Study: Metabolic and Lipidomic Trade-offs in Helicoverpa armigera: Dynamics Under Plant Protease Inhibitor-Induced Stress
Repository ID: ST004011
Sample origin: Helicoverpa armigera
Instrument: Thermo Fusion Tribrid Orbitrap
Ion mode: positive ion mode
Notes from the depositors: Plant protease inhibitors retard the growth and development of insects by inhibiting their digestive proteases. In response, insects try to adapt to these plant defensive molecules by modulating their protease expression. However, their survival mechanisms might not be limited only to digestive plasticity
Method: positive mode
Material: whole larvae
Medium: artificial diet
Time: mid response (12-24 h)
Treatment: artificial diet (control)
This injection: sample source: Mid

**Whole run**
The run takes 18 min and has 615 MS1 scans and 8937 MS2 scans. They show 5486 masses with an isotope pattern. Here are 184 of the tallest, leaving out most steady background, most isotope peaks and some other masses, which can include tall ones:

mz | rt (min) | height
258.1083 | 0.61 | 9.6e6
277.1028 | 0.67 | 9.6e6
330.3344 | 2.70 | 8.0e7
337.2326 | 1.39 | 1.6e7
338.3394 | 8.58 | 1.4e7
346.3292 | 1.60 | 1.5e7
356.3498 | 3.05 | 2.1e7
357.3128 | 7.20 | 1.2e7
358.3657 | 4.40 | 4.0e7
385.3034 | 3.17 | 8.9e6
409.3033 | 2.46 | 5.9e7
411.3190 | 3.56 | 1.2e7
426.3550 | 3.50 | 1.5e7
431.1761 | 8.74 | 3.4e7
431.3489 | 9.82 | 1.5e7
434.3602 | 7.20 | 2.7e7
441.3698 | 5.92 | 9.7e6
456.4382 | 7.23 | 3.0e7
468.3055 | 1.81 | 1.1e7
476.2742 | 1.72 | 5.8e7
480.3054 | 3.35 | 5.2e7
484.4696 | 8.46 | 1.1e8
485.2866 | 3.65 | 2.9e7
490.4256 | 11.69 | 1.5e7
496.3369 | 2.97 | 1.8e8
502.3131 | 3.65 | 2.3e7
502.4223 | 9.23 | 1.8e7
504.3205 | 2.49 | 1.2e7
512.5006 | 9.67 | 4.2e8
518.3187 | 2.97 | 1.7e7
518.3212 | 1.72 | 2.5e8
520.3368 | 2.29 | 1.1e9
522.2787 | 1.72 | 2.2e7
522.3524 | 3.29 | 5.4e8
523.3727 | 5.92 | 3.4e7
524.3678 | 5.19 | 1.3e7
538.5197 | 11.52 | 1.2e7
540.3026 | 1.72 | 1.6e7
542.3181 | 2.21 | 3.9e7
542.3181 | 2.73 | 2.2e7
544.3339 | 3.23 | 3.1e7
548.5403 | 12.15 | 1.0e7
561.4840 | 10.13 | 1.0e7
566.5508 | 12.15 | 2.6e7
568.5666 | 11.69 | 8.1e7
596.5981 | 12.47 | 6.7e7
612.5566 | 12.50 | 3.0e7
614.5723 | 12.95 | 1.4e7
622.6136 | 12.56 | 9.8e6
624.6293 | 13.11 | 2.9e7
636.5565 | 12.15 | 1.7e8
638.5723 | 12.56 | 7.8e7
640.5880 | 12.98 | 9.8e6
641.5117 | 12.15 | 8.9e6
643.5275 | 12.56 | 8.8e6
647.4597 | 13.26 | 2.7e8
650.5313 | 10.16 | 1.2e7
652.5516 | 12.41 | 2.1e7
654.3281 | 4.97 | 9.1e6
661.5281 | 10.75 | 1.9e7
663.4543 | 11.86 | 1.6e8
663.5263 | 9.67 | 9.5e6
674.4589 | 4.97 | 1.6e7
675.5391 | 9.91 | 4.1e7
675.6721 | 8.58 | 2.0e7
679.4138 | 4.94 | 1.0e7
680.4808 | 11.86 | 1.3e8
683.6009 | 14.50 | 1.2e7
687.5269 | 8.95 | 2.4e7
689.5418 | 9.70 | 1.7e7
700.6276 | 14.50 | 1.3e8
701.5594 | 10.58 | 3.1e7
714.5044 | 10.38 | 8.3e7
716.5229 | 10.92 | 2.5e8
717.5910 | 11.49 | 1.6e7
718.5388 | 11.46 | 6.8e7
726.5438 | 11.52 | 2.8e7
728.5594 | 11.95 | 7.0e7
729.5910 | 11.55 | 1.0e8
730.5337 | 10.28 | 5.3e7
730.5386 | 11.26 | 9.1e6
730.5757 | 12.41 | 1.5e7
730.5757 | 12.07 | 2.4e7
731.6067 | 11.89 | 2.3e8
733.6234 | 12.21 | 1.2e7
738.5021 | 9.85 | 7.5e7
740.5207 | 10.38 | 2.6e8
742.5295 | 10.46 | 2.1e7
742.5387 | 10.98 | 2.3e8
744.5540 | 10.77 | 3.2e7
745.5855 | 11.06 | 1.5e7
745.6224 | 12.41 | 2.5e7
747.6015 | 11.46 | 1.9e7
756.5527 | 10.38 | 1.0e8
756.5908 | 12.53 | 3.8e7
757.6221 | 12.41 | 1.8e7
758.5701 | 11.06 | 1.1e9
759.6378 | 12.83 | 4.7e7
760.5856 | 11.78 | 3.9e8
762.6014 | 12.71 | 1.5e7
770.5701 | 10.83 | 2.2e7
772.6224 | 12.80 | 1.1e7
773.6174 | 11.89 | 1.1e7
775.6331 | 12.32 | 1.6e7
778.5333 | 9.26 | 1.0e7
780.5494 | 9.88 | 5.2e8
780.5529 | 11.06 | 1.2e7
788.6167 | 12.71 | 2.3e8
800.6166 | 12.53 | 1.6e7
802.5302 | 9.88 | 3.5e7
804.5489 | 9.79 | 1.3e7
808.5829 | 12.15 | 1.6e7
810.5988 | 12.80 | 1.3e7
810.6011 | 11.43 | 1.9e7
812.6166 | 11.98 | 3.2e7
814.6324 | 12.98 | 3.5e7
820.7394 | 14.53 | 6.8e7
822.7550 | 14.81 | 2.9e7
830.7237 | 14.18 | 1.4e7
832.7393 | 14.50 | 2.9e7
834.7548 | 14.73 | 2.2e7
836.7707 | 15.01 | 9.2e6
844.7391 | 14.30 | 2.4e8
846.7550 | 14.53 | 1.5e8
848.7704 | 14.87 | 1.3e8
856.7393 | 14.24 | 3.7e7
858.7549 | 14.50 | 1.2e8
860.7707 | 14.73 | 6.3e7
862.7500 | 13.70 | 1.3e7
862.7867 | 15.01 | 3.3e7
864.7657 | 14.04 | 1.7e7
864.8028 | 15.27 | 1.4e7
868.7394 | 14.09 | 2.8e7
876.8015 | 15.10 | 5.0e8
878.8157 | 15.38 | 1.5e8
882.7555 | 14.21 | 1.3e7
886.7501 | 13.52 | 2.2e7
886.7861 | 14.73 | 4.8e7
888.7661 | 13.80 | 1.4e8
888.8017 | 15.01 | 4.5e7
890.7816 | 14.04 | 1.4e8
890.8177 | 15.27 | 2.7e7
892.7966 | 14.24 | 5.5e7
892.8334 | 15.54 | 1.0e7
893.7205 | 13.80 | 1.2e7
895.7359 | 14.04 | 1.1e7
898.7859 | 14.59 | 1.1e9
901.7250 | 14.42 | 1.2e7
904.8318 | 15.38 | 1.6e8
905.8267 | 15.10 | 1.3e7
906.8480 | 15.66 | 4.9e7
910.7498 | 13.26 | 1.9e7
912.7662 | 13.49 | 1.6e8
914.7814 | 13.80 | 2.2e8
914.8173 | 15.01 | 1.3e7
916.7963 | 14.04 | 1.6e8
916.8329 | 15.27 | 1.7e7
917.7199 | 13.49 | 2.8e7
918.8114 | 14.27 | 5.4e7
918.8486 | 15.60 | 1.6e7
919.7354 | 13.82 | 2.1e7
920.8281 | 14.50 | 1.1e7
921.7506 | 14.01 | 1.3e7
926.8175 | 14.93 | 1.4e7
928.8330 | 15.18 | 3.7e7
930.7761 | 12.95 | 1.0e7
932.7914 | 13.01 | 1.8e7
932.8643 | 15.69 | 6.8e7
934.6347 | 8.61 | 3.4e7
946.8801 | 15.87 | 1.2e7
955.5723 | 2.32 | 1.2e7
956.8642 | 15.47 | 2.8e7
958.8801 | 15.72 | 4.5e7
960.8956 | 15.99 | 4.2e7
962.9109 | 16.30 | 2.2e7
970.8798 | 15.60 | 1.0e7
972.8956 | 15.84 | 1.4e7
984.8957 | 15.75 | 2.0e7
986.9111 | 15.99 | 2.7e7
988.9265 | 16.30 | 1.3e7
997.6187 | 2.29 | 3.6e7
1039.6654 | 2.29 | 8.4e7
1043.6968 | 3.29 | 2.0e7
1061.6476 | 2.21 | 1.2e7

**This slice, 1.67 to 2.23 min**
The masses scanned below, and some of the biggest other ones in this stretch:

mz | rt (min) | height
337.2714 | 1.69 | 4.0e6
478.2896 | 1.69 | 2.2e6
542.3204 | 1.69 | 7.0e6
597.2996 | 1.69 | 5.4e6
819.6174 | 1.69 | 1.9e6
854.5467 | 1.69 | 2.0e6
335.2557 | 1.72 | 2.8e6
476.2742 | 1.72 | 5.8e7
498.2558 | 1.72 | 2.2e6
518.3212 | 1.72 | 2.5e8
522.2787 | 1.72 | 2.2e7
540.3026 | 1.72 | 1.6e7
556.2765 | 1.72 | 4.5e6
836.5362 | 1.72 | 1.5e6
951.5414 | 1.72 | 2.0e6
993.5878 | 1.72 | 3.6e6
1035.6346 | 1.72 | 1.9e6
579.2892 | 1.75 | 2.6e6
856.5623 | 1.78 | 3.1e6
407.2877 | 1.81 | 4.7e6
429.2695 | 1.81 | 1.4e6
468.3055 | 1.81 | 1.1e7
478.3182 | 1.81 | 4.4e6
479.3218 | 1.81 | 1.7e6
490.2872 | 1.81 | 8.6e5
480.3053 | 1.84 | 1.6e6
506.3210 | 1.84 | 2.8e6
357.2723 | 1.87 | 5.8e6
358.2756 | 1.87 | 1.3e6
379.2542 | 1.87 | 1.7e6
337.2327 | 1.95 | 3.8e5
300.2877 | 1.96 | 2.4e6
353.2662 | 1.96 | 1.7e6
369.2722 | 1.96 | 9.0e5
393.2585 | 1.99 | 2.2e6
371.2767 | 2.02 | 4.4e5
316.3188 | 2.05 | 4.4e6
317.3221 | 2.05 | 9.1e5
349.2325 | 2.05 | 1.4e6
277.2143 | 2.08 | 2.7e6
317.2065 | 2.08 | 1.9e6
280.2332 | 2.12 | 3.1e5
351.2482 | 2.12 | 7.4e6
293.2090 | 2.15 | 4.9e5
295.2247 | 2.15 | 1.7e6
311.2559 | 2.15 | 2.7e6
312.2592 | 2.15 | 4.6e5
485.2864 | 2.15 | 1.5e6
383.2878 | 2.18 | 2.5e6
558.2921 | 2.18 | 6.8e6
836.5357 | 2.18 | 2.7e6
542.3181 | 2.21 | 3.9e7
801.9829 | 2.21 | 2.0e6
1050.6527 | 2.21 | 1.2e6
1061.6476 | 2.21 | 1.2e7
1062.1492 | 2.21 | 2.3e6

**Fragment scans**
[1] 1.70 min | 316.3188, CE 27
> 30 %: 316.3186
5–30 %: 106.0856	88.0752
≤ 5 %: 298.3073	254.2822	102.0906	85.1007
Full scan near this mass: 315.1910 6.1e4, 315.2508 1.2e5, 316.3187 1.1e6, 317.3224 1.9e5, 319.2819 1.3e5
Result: Composition C19H42NO2+; not identified further. Estimated probability 1.00.
Annotated peaks:
316.3186 C19H42NO2+ precursor
298.3073 C19H40NO+ (H2O lost)
254.2822 C17H36N+ (C2H6O2 lost)
85.1007 C6H13+

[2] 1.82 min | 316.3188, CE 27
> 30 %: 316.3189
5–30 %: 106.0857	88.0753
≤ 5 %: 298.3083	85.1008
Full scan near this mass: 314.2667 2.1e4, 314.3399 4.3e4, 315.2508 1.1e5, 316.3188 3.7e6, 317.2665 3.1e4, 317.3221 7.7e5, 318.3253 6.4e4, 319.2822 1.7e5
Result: Composition C19H42NO2+; not identified further. Estimated probability 1.00.
Annotated peaks:
316.3189 C19H42NO2+ precursor
298.3083 C19H40NO+ (H2O lost)
85.1008 C6H13+

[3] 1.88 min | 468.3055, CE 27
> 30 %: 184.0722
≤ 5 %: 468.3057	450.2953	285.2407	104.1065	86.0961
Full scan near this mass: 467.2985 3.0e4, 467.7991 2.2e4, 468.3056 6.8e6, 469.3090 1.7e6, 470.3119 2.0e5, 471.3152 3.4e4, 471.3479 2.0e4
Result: Composition C22H47NO7P+; not identified further. Estimated probability 1.00. Likely class: Glycerophospholipids.
Annotated peaks:
468.3057 C22H47NO7P+ precursor
184.0722 C5H15NO4P+

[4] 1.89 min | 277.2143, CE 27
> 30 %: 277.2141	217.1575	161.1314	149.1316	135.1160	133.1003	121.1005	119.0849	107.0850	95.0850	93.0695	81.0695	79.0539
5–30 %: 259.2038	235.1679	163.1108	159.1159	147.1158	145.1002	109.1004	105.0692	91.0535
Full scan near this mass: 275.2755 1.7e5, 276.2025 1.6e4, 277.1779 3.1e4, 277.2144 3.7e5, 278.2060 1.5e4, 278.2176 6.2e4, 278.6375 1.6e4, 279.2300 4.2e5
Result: Composition C18H29O2+; not identified further. Estimated probability 1.00.
Annotated peaks:
277.2141 C18H29O2+ precursor
259.2038 C18H27O+ (H2O lost)
235.1679 C15H23O2+ (C3H6 lost)
217.1575 C15H21O+ (C3H8O lost)
163.1108 C11H15O+
161.1314 C12H17+
159.1159 C12H15+
149.1316 C11H17+
147.1158 C11H15+
145.1002 C11H13+
135.1160 C10H15+
133.1003 C10H13+
121.1005 C9H13+
119.0849 C9H11+
109.1004 C8H13+
107.0850 C8H11+
105.0692 C8H9+
95.0850 C7H11+
93.0695 C7H9+
91.0535 C7H7+
81.0695 C6H9+
79.0539 C6H7+

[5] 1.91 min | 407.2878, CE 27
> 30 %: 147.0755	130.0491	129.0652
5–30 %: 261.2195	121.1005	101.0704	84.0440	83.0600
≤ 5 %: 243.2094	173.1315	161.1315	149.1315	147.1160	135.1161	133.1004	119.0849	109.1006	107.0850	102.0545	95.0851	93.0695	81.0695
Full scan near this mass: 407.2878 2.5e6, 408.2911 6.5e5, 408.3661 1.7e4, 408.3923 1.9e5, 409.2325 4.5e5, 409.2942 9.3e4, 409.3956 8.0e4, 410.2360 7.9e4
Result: FA 18:3 amide of glutamine, C23H38N2O4, [M+H]+ (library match).
Annotated peaks:
261.2195 C18H29O+
243.2094 C18H27+
173.1315 C13H17+
149.1315 C11H17+
147.1160 C11H15+
147.0755 C5H11N2O3+
135.1161 C10H15+
133.1004 C10H13+
130.0491 C5H8NO3+
129.0652 C5H9N2O2+
121.1005 C9H13+
119.0849 C9H11+
109.1006 C8H13+
107.0850 C8H11+
102.0545 C4H8NO2+
101.0704 C4H9N2O+
95.0851 C7H11+
93.0695 C7H9+
84.0440 C4H6NO+
83.0600 C4H7N2+
81.0695 C6H9+

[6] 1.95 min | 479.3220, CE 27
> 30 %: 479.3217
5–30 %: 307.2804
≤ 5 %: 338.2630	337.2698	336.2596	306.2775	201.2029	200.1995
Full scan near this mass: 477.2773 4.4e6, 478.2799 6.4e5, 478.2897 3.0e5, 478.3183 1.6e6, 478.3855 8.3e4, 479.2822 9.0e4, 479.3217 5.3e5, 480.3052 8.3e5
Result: Unknown.

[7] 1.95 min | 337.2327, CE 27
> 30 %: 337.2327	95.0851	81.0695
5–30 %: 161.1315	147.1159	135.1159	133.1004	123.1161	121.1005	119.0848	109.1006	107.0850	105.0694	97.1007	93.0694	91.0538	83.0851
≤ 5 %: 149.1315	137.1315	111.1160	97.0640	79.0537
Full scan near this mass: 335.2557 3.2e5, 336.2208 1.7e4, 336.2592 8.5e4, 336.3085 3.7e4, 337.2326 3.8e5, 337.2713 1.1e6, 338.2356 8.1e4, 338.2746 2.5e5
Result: By mass alone: 137.1315 C10H17+, 135.1159 C10H15+, 133.1004 C10H13+, 123.1161 C9H15+, 121.1005 C9H13+, 119.0848 C9H11+, 111.1160 C8H15+, 109.1006 C8H13+, 107.0850 C8H11+, 105.0694 C8H9+, 97.1007 C7H13+, 95.0851 C7H11+, 93.0694 C7H9+, 91.0538 C7H7+, 83.0851 C6H11+, 81.0695 C6H9+, 79.0537 C6H7+. Tentative formulas, best first: C15H33N2O6+ 0.10. The spectrum may be mixed.

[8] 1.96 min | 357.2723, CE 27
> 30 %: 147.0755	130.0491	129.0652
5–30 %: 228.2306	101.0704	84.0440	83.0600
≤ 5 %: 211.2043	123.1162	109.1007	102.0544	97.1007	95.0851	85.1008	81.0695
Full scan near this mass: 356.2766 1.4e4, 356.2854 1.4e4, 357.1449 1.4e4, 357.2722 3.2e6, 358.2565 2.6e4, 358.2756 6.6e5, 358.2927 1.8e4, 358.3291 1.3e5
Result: Level 2: Gln-C14:0 | C19H36N2O4 | [M+H]+ | CCCCCCCCCCCCCC(=O)NC(CCC(N)=O)C(=O)O Chain isomers are possible.
Annotated peaks:
228.2306 C14H30NO+
211.2043 C14H27O+
147.0755 C5H11N2O3+
130.0491 C5H8NO3+
129.0652 C5H9N2O2+
123.1162 C9H15+
109.1007 C8H13+
102.0544 C4H8NO2+
101.0704 C4H9N2O+
97.1007 C7H13+
95.0851 C7H11+
85.1008 C6H13+
84.0440 C4H6NO+
83.0600 C4H7N2+
81.0695 C6H9+

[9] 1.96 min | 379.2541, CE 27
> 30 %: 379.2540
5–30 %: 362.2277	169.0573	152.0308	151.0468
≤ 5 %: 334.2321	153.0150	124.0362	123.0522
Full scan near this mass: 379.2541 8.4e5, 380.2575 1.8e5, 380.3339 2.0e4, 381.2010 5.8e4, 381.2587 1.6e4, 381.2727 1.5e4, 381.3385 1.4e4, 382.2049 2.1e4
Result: Appears at about the same time as scan 8, and the two masses fit one molecule, C19H36N2O4, as [M+H]+ there and [M+Na]+ here. Tentatively Gln-C14:0, CCCCCCCCCCCCCC(=O)NC(CCC(N)=O)C(=O)O or a related isomer (C19H36N2O4, [M+Na]+). Estimated probability 0.56.
Annotated peaks:
379.2540 C19H36N2NaO4+ precursor
362.2277 C19H33NNaO4+ (NH3 lost)
334.2321 C18H33NNaO3+ (CH3NO lost)
169.0573 C5H10N2NaO3+
152.0308 C5H7NNaO3+
151.0468 C5H8N2NaO2+
124.0362 C4H7NNaO2+
123.0522 C4H8N2NaO+
Ranked candidates for C19H36N2O4 [M+Na]+:
Gln-C14:0, CCCCCCCCCCCCCC(=O)NC(CCC(N)=O)C(=O)O: 18%
none of these: 82%

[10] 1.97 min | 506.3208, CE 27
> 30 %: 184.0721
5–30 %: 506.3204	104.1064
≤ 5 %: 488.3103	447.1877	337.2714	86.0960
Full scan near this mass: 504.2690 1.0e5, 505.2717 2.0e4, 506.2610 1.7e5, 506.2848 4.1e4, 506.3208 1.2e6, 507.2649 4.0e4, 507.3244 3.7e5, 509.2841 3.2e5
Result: Tentatively the lipid LPC 17:2 (C25H48NO7P, [M+H]+). This scan alone may not settle the call. Estimated probability 0.87.
Annotated peaks:
506.3204 C25H49NO7P+ precursor
488.3103 C25H47NO6P+ (H2O lost)
184.0721 C5H15NO4P+
104.1064 C5H14NO+

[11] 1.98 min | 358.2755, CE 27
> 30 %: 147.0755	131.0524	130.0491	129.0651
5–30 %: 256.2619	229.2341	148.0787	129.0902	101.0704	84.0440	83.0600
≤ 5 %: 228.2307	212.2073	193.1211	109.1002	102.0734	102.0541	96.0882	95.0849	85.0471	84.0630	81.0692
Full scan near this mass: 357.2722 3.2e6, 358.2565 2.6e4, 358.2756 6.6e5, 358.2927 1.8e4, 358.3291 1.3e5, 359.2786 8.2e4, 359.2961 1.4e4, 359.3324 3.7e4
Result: Tentatively Gln-C14:0, CCCCCCCCCCCCCC(=O)NC(CCC(N)=O)C(=O)O or a related isomer (C19H36N2O4, [M+H]+). What was isolated is the M+1 isotope of that ion. Estimated probability 0.68.

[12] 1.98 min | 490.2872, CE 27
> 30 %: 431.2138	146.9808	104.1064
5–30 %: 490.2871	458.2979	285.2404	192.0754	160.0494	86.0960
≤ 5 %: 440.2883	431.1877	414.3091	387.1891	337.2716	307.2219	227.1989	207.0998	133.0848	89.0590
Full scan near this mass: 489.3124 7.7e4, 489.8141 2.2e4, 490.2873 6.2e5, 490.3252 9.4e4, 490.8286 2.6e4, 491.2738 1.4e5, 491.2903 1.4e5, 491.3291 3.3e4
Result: C22H46NO7P, seen as [M+Na]+: LPC 14:0.
Annotated peaks:
490.2871 C22H46NNaO7P+ precursor
431.2138 C19H37NaO7P+ (C3H9N lost)
387.1891 C17H33NaO6P+
285.2404 C17H33O3+
146.9808 C2H5NaO4P+
104.1064 C5H14NO+
86.0960 C5H12N+

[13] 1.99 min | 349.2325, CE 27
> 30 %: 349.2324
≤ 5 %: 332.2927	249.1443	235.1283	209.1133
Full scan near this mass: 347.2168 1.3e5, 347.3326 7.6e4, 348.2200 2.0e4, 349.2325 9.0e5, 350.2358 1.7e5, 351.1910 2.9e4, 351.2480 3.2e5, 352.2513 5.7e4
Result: Ion formula probably C19H34NaO4+. This scan alone may not settle the call. Estimated probability 0.68.
Annotated peaks:
349.2324 C19H34NaO4+ precursor
249.1443 C13H22NaO3+
235.1283 C12H20NaO3+
209.1133 C10H18NaO3+

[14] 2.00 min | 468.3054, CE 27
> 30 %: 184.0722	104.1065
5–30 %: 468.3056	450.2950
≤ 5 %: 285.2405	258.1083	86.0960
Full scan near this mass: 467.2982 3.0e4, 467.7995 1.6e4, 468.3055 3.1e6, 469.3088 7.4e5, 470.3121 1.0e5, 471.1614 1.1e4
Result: Appears at about the same time as scan 12, and the two masses fit one molecule, C22H46NO7P, as [M+Na]+ there and [M+H]+ here. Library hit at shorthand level: LPC 14:0 | C22H46NO7P | [M+H]+.
Annotated peaks:
468.3056 C22H47NO7P+ precursor
450.2950 C22H45NO6P+ (H2O lost)
285.2405 C17H33O3+
258.1083 C8H21NO6P+
184.0722 C5H15NO4P+
104.1065 C5H14NO+
86.0960 C5H12N+

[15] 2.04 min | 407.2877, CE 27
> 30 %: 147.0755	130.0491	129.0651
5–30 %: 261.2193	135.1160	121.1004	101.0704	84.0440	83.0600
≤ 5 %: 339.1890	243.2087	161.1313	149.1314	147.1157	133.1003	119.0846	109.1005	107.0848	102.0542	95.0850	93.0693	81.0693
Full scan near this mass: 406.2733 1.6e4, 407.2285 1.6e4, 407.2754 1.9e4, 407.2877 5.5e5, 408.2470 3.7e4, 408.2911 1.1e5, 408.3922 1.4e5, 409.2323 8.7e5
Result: FA 18:3 amide of glutamine, C23H38N2O4, [M+H]+ (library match).
Annotated peaks:
261.2193 C18H29O+
243.2087 C18H27+
149.1314 C11H17+
147.1157 C11H15+
147.0755 C5H11N2O3+
135.1160 C10H15+
133.1003 C10H13+
130.0491 C5H8NO3+
129.0651 C5H9N2O2+
121.1004 C9H13+
119.0846 C9H11+
109.1005 C8H13+
107.0848 C8H11+
102.0542 C4H8NO2+
101.0704 C4H9N2O+
95.0850 C7H11+
93.0693 C7H9+
84.0440 C4H6NO+
83.0600 C4H7N2+
81.0693 C6H9+

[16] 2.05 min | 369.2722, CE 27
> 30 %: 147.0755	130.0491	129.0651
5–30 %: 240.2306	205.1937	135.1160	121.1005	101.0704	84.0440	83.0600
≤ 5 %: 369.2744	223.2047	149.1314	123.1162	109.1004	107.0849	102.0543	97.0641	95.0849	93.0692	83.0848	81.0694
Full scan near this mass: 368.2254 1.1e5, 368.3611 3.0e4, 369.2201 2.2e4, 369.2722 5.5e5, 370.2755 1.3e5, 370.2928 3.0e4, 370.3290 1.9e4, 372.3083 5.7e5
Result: Ion C20H37N2O4+, likely [M+H]+ of C20H36N2O4; structure open. Estimated probability 0.96.
Annotated peaks:
369.2744 C20H37N2O4+ precursor
240.2306 C15H30NO+
223.2047 C15H27O+
205.1937 C15H25+
147.0755 C5H11N2O3+
135.1160 C10H15+
130.0491 C5H8NO3+
129.0651 C5H9N2O2+
123.1162 C9H15+
121.1005 C9H13+
101.0704 C4H9N2O+
84.0440 C4H6NO+
83.0600 C4H7N2+

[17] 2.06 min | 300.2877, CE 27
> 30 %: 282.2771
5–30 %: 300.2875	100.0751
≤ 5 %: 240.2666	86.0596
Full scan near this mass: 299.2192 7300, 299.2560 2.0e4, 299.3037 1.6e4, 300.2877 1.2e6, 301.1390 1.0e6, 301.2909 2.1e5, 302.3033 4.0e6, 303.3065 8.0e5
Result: Tentatively the lipid SPB 18:1;O2 (C18H37NO2, [M+H]+). Estimated probability 0.59.
Annotated peaks:
300.2875 C18H38NO2+ precursor
282.2771 C18H36NO+ (H2O lost)
100.0751 C5H10NO+

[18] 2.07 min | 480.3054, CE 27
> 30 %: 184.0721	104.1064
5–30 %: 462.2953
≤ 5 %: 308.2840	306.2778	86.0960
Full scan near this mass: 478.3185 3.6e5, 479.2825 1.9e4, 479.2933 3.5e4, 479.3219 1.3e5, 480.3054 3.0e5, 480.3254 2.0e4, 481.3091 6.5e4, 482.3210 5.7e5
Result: Tentatively the lipid LPC 15:1 (C23H46NO7P, [M+H]+). This spectrum alone may not be enough to confirm it. Estimated probability 0.56.
Annotated peaks:
462.2953 C23H45NO6P+ (H2O lost)
184.0721 C5H15NO4P+
104.1064 C5H14NO+

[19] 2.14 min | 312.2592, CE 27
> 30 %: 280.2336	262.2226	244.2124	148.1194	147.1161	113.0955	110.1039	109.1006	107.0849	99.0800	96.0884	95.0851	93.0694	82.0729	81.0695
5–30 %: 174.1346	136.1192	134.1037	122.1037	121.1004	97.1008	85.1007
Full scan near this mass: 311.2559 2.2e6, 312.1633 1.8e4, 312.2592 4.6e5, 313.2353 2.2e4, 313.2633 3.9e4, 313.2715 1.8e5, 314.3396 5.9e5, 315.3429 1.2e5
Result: Ion formula probably C19H35O3+. What was isolated is the M+1 isotope of that ion. Estimated probability 0.86.

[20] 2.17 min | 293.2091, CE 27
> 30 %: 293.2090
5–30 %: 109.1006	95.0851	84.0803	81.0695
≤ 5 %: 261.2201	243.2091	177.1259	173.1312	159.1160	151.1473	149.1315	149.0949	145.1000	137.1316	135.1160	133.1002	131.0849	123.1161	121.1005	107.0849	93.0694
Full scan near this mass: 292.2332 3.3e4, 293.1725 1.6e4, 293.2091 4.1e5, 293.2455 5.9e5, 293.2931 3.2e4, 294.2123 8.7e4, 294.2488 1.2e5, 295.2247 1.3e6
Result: By mass alone: 173.1312 C13H17+, 159.1160 C12H15+, 151.1473 C11H19+, 149.1315 C11H17+, 145.1000 C11H13+, 137.1316 C10H17+, 135.1160 C10H15+, 133.1002 C10H13+, 131.0849 C10H11+, 123.1161 C9H15+, 121.1005 C9H13+, 109.1006 C8H13+, 107.0849 C8H11+, 95.0851 C7H11+, 93.0694 C7H9+, 84.0803 C5H10N+, 81.0695 C6H9+. Possible markers: 84.0803 (lysine or pipecolate immonium). The spectrum may be mixed.

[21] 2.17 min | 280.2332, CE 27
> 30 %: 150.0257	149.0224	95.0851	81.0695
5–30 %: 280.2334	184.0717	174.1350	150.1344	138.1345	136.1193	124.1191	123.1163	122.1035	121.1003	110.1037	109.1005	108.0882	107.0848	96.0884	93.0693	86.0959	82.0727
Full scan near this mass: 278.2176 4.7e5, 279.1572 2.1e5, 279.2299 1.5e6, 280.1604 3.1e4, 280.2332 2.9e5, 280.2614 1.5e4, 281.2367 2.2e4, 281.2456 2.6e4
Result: Ion formula probably C18H31O2+. What was isolated is the M+1 isotope of that ion.

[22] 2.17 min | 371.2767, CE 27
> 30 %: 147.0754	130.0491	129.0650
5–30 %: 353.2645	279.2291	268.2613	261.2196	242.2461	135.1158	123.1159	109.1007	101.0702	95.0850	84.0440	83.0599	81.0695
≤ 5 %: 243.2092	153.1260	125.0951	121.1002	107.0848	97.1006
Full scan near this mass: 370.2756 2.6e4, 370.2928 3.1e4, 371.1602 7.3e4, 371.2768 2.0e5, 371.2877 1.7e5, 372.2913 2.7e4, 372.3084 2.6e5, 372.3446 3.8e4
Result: Composition C21H39O5+; not identified further. This scan alone may not settle the call. Some main peaks are unassigned, so the spectrum may be mixed. The spectrum may be mixed.

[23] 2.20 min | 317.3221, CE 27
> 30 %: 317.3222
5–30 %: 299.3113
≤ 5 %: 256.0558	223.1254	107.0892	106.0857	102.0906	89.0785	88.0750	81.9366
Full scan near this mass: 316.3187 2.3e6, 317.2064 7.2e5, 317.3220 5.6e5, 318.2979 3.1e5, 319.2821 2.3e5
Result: Composition C19H42NO2+; not identified further. What was isolated is the M+1 isotope of that ion. The spectrum may be mixed.

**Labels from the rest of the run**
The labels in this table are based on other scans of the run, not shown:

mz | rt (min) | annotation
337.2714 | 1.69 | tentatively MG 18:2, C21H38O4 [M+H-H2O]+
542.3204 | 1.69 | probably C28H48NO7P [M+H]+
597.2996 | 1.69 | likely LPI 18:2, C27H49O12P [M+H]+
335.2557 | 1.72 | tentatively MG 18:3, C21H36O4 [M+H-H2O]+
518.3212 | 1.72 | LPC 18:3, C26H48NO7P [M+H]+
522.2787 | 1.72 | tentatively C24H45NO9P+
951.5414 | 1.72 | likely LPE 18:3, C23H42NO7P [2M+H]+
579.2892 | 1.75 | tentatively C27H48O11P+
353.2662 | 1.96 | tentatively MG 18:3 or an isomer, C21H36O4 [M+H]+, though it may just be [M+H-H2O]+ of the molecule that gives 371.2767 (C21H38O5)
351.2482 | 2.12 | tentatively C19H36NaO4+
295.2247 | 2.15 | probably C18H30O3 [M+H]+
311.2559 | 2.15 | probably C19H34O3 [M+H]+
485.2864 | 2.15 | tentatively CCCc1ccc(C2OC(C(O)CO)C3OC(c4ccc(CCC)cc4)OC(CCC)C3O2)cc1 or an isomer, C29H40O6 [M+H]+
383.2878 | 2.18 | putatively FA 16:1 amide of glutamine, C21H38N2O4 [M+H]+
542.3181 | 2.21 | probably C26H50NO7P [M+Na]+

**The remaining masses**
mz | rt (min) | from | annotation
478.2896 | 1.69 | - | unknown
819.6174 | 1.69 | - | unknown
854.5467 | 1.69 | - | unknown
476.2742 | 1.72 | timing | probably [M+H]+ of the molecule that gives 951.5414 (likely LPE 18:3)
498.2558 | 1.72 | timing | probably [M+Na]+ of the molecule that gives 951.5414 (likely LPE 18:3)
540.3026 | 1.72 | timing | probably [M+Na]+ of the molecule that gives 518.3212 (LPC 18:3)
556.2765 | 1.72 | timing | probably [M+K]+ of the molecule that gives 518.3212 (LPC 18:3)
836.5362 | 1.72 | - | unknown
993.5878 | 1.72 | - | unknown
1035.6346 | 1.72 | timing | probably [2M+H]+ of the molecule that gives 518.3212 (LPC 18:3)
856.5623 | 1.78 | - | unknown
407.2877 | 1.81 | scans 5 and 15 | putatively FA 18:3 amide of glutamine, C23H38N2O4 [M+H]+
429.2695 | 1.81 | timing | probably [M+Na]+ of the molecule that gives 407.2877 (putatively FA 18:3 amide of glutamine)
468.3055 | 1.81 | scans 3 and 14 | putatively LPC 14:0, C22H46NO7P [M+H]+
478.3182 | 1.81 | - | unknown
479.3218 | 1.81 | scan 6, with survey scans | probably an isotope peak of 478.3182
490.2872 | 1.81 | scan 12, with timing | probably [M+Na]+ of the molecule that gives 468.3055 (putatively LPC 14:0)
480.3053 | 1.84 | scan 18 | tentatively LPC 15:1, C23H46NO7P [M+H]+
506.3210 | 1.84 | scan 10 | tentatively LPC 17:2, C25H48NO7P [M+H]+
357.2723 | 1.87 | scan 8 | putatively Gln-C14:0 or an isomer, C19H36N2O4 [M+H]+
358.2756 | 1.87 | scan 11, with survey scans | probably an isotope peak of 357.2723
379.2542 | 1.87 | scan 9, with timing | probably [M+Na]+ of the molecule that gives 357.2723 (putatively Gln-C14:0 or an isomer)
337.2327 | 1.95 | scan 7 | unknown
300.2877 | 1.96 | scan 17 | tentatively SPB 18:1;O2, C18H37NO2 [M+H]+
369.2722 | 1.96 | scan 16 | probably C20H36N2O4 [M+H]+
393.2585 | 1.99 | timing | probably [M+Na]+ of the molecule that gives 371.2767 (C21H38O5)
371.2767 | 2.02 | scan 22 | probably C21H39O5+ (the spectrum may be mixed), which with 393.2585 fits [M+H]+ of C21H38O5
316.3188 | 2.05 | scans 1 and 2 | C19H42NO2+
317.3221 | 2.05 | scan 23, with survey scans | probably an isotope peak of 316.3188
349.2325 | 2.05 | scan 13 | tentatively C19H34NaO4+
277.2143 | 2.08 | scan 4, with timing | probably [M+H-H2O]+ of the molecule that gives 295.2247 (C18H30O3)
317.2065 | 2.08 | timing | probably [M+Na]+ of the molecule that gives 295.2247 (C18H30O3)
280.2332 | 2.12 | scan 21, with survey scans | probably an isotope peak of 279.2299
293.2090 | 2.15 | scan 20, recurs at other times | unknown (perhaps background, or a peak's tail)
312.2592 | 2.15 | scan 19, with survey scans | probably an isotope peak of 311.2559
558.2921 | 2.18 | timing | probably [M+K]+ of the molecule that gives 542.3181 (C26H50NO7P)
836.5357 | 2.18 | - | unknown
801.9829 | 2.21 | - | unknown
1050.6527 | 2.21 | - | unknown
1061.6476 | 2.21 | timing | probably [2M+Na]+ of the molecule that gives 542.3181 (C26H50NO7P)
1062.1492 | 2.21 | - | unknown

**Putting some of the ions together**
- At 1.72 min, 4 masses probably come from one molecule, LPC 18:3 (C26H48NO7P): 518.3212 [M+H]+, 540.3026 [M+Na]+, 556.2765 [M+K]+ and 1035.6346 [2M+H]+.
- At 1.72 min, 3 masses probably come from one molecule, likely LPE 18:3 (C23H42NO7P): 951.5414 [2M+H]+, 476.2742 [M+H]+ and 498.2558 [M+Na]+.
- At 1.81 min, 2 masses probably come from one molecule, putatively LPC 14:0 (C22H46NO7P): 468.3055 [M+H]+ and 490.2872 [M+Na]+.
- At 1.81 min, 2 masses probably come from one molecule, putatively FA 18:3 amide of glutamine (C23H38N2O4): 407.2877 [M+H]+ and 429.2695 [M+Na]+.
- At 1.87 min, 2 masses probably come from one molecule, putatively Gln-C14:0 or an isomer (C19H36N2O4): 357.2723 [M+H]+ and 379.2542 [M+Na]+.
- At 2.02 min, 2 masses probably come from one molecule, C21H38O5: 371.2767 [M+H]+ and 393.2585 [M+Na]+.
- At 2.15 min, 3 masses probably come from one molecule, C18H30O3: 295.2247 [M+H]+, 317.2065 [M+Na]+ and 277.2143 [M+H-H2O]+.
- At 2.21 min, 3 masses probably come from one molecule, C26H50NO7P: 542.3181 [M+Na]+, 558.2921 [M+K]+ and 1061.6476 [2M+Na]+.